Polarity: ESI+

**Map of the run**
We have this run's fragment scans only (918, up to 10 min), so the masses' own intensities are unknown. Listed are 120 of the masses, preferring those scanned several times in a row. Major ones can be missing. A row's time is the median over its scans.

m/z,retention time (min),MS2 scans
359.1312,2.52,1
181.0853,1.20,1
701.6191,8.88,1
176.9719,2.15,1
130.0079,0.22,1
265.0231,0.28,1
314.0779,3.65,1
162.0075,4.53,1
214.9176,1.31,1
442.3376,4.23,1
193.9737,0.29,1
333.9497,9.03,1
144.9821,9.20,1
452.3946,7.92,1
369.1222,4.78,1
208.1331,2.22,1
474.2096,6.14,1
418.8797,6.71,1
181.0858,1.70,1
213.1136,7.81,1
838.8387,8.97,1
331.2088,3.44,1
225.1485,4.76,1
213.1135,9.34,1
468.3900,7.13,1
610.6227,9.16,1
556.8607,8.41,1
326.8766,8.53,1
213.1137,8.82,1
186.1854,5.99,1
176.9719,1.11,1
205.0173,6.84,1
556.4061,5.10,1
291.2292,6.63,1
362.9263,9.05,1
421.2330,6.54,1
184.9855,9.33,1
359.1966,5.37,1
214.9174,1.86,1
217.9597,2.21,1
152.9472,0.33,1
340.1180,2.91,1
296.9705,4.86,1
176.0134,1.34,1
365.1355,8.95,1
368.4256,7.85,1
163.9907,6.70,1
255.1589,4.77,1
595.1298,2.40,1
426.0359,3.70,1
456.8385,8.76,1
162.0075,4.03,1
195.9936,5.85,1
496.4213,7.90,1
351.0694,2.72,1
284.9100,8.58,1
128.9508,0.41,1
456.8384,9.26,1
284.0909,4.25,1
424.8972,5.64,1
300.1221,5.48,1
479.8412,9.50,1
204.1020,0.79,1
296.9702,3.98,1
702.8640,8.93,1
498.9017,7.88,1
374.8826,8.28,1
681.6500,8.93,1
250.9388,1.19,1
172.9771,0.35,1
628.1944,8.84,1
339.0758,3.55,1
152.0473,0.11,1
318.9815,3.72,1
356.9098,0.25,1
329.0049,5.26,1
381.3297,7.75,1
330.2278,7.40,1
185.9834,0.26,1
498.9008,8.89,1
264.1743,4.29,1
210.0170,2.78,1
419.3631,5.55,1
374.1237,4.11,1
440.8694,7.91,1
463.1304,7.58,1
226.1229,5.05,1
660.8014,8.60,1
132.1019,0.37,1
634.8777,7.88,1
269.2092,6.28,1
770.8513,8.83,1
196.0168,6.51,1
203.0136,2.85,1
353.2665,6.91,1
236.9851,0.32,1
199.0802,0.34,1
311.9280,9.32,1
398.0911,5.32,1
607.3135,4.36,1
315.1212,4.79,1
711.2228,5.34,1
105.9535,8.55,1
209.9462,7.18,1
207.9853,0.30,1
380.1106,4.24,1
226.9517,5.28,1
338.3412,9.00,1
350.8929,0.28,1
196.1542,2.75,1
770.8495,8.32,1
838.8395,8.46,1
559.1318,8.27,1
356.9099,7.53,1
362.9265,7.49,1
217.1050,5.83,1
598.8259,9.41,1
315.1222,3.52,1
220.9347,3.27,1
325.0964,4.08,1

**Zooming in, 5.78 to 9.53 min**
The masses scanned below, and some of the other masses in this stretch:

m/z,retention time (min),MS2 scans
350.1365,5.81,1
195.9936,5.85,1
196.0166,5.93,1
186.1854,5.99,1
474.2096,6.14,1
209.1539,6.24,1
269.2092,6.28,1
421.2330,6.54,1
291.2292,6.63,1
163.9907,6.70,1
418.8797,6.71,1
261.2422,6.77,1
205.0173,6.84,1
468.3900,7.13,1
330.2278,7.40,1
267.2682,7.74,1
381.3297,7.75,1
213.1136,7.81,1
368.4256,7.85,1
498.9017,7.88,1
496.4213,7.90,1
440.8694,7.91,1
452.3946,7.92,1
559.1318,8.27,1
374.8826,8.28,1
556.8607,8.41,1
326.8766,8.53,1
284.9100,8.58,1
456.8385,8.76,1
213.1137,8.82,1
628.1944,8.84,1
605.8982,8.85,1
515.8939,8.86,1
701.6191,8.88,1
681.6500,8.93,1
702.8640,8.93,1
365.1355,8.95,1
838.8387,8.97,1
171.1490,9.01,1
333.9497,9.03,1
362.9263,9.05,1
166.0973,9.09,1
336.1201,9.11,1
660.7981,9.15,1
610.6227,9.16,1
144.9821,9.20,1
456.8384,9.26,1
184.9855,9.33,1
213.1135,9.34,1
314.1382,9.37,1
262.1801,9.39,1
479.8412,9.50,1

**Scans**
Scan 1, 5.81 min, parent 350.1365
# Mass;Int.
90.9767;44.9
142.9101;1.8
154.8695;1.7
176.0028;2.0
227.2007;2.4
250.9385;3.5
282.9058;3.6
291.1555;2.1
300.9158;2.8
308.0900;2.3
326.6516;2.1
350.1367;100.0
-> The ion is C19H21NNaO4+. This ion alone may not settle the call.

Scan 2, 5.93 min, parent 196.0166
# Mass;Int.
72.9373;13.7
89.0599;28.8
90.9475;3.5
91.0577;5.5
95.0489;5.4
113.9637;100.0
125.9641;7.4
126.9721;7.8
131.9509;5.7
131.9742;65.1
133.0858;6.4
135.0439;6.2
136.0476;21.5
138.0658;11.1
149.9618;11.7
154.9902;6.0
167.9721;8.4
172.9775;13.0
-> Reads as inorganic or metal-containing ion.

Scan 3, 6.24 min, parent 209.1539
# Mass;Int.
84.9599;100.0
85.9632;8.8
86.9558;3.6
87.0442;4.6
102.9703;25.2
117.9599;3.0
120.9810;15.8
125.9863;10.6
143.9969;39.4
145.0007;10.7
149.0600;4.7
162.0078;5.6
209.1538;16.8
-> Ion formula probably C13H21O2+. This spectrum alone may not be enough to confirm it. Much of the strong signal is not assigned to this ion.

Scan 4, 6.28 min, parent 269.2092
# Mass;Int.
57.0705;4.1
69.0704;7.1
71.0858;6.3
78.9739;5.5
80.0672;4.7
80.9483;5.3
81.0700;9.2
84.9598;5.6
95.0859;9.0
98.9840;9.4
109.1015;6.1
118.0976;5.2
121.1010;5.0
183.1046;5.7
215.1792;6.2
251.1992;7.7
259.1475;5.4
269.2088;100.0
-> Ion formula probably C14H30NaO3+. Class: Organooxygen compounds. This ion alone may not settle the call.
Annotated peaks:
  269.2088 C14H30NaO3+ precursor
  251.1992 C14H28NaO2+ loss of H2O
  121.1010 C9H13+
  109.1015 C8H13+
  95.0859 C7H11+
  81.0700 C6H9+
  71.0858 C5H11+
  69.0704 C5H9+
  57.0705 C4H9+

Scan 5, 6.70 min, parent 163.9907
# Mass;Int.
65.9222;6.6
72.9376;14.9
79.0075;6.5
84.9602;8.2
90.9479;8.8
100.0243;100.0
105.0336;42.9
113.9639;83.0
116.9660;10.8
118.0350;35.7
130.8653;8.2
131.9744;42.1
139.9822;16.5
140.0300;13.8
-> Reads as iron adduct ion (FeC5H6N3+). This scan alone may not settle the call.

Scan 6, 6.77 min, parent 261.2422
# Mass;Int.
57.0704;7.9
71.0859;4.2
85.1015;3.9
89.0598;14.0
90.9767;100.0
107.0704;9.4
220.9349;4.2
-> Ion formula probably C15H33O3+. Much of the strong signal is not assigned to this ion.

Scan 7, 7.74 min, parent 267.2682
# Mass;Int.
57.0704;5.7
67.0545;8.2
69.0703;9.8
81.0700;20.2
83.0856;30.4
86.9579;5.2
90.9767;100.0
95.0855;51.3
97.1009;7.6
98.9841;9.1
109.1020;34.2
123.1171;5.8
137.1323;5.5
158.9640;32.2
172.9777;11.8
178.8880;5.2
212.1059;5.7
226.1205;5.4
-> The ion is C18H35O+. Much of the strong signal is not assigned to this ion.

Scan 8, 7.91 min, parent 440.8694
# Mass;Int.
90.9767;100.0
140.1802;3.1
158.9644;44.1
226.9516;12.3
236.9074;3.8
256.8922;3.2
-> Reads as inorganic or metal-containing ion.

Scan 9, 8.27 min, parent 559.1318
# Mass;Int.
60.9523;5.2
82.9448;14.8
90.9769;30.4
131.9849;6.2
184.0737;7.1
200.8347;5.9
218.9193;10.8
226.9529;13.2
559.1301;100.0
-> No confident match or formula.

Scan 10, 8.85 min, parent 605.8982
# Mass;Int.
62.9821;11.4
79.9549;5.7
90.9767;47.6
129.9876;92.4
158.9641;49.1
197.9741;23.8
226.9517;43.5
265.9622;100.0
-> Reads as inorganic or metal-containing ion.

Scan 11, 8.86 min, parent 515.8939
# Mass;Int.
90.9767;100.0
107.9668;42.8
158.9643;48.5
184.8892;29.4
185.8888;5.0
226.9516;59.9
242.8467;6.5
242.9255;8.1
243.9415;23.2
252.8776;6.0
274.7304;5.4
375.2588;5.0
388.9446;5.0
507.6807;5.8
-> Reads as inorganic or metal-containing ion.

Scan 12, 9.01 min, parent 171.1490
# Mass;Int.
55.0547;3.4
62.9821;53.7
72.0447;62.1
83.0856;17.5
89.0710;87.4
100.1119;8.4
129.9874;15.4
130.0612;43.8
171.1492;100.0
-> Likely formula C9H18N2O ([M+H]+, ion C9H19N2O+).
Candidates for C9H18N2O [M+H]+, with the chance of each:
  3-Cyclohexyl-1,1-dimethylurea, CN(C)C(=O)NC1CCCCC1, p=0.16
  something else, p=0.84
Annotated peaks:
  171.1492 C9H19N2O+ precursor
  100.1119 C6H14N+ loss of C3H5NO
  89.0710 C3H9N2O+ loss of C6H10
  83.0856 C6H11+ loss of C3H8N2O
  72.0447 C3H6NO+ loss of C6H13N

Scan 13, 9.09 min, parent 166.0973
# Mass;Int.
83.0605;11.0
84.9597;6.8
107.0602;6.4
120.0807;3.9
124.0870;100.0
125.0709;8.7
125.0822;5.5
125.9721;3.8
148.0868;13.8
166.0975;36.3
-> Likely formula C8H11N3O ([M+H]+, ion C8H12N3O+).
Candidates for C8H11N3O [M+H]+, with the chance of each:
  N-(2,5-dimethylpyrimidin-4-yl)acetamide, CC(=O)Nc1nc(C)ncc1C (in silico), p=0.09
  CC(=O)Nc1cnc(C)nc1C (in silico), p=0.04
  CC(=O)Nc1nc(C)cnc1C (in silico), p=0.04
  something else, p=0.83
Annotated peaks:
  166.0975 C8H12N3O+ precursor
  148.0868 C8H10N3+ loss of H2O
  125.0709 C6H9N2O+ loss of C2H3N
  124.0870 C6H10N3+ loss of C2H2O
  107.0602 C6H7N2+ loss of C2H5NO
  83.0605 C4H7N2+ loss of C4H5NO

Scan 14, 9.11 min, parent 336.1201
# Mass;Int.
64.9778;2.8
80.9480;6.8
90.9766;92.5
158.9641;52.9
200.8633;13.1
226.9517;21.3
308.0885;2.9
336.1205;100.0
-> The ion is C18H19NNaO4+. This ion alone may not settle the call. Much of the strong signal is not assigned to this ion.

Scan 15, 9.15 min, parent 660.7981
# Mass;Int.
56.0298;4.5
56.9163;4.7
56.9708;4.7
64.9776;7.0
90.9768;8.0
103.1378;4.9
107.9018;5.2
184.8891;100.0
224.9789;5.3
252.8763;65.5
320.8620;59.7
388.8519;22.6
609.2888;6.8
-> Reads as inorganic or metal-containing ion.

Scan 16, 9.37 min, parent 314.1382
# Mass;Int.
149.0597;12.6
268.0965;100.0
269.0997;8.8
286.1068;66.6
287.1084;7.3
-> Likely Coumarin 314, CCOC(=O)c1cc2cc3c4c(c2oc1=O)CCCN4CCC3 or a close isomer (C18H19NO4, [M+H]+). Class: Coumarins and derivatives.
Candidates for C18H19NO4 [M+H]+, with the chance of each:
  Coumarin 314, CCOC(=O)c1cc2cc3c4c(c2oc1=O)CCCN4CCC3, p=0.48
  something else, p=0.52
Annotated peaks:
  286.1068 C16H16NO4+ loss of C2H4
  268.0965 C16H14NO3+ loss of C2H6O
  149.0597 C9H9O2+

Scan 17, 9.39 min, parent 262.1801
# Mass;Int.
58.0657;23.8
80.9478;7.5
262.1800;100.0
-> The ion is C16H24NO2+.
Candidates for C16H25NO3 [M+H-H2O]+, with the chance of each:
  Axomadol, COc1cccc(C2(O)CC(O)CCC2CN(C)C)c1, p=0.13
  something else, p=0.87
Annotated peaks:
  262.1800 C16H24NO2+ precursor
  58.0657 C3H8N+

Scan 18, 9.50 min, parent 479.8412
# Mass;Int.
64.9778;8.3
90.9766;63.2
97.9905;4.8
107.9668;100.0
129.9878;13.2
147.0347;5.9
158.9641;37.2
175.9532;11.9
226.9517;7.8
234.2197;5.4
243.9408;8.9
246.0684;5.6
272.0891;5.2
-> Reads as inorganic or metal-containing ion.

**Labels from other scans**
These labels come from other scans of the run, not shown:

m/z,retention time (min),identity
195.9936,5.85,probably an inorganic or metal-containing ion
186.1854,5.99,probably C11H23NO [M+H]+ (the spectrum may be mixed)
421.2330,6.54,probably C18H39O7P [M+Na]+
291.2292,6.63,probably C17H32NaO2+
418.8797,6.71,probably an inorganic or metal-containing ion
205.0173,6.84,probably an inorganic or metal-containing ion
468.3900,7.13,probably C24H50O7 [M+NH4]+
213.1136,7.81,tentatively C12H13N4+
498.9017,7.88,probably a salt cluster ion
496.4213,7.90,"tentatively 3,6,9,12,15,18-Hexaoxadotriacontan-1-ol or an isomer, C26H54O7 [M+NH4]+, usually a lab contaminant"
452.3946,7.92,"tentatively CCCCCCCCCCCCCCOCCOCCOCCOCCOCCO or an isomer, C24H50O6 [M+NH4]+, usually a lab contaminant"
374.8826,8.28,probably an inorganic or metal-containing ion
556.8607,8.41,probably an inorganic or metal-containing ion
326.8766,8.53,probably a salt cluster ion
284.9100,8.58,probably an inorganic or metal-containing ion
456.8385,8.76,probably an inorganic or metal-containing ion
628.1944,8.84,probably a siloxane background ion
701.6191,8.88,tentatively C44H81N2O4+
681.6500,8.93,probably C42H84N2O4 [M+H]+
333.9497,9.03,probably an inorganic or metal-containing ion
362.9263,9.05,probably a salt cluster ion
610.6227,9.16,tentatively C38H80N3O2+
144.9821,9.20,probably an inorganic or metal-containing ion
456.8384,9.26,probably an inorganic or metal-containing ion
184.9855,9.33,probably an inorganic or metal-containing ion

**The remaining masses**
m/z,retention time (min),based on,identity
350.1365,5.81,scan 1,probably C19H21NNaO4+
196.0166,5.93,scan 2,probably an inorganic or metal-containing ion
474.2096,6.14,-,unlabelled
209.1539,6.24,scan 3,tentatively C13H21O2+ (the spectrum may be mixed)
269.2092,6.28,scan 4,tentatively C14H30NaO3+
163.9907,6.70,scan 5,probably an iron adduct ion
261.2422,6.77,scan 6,tentatively C15H33O3+ (the spectrum may be mixed)
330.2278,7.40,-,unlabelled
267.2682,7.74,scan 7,probably C18H35O+ (the spectrum may be mixed)
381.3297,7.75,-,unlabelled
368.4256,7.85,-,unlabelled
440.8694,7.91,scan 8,probably an inorganic or metal-containing ion
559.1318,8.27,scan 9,unlabelled
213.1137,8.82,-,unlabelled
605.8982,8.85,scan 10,probably an inorganic or metal-containing ion
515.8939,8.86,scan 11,probably an inorganic or metal-containing ion
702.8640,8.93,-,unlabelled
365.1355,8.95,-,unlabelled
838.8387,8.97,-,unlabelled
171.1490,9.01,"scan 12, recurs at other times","probably C9H18N2O [M+H]+ (perhaps background, or a peak's tail)"
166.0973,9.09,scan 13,probably C8H11N3O [M+H]+
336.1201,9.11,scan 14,probably C18H19NNaO4+ (the spectrum may be mixed)
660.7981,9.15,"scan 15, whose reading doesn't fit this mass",unlabelled
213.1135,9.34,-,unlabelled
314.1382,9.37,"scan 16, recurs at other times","likely Coumarin 314 or an isomer, C18H19NO4 [M+H]+, usually a lab contaminant (perhaps background, or a peak's tail)"
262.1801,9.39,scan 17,C16H24NO2+
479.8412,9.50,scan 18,probably an inorganic or metal-containing ion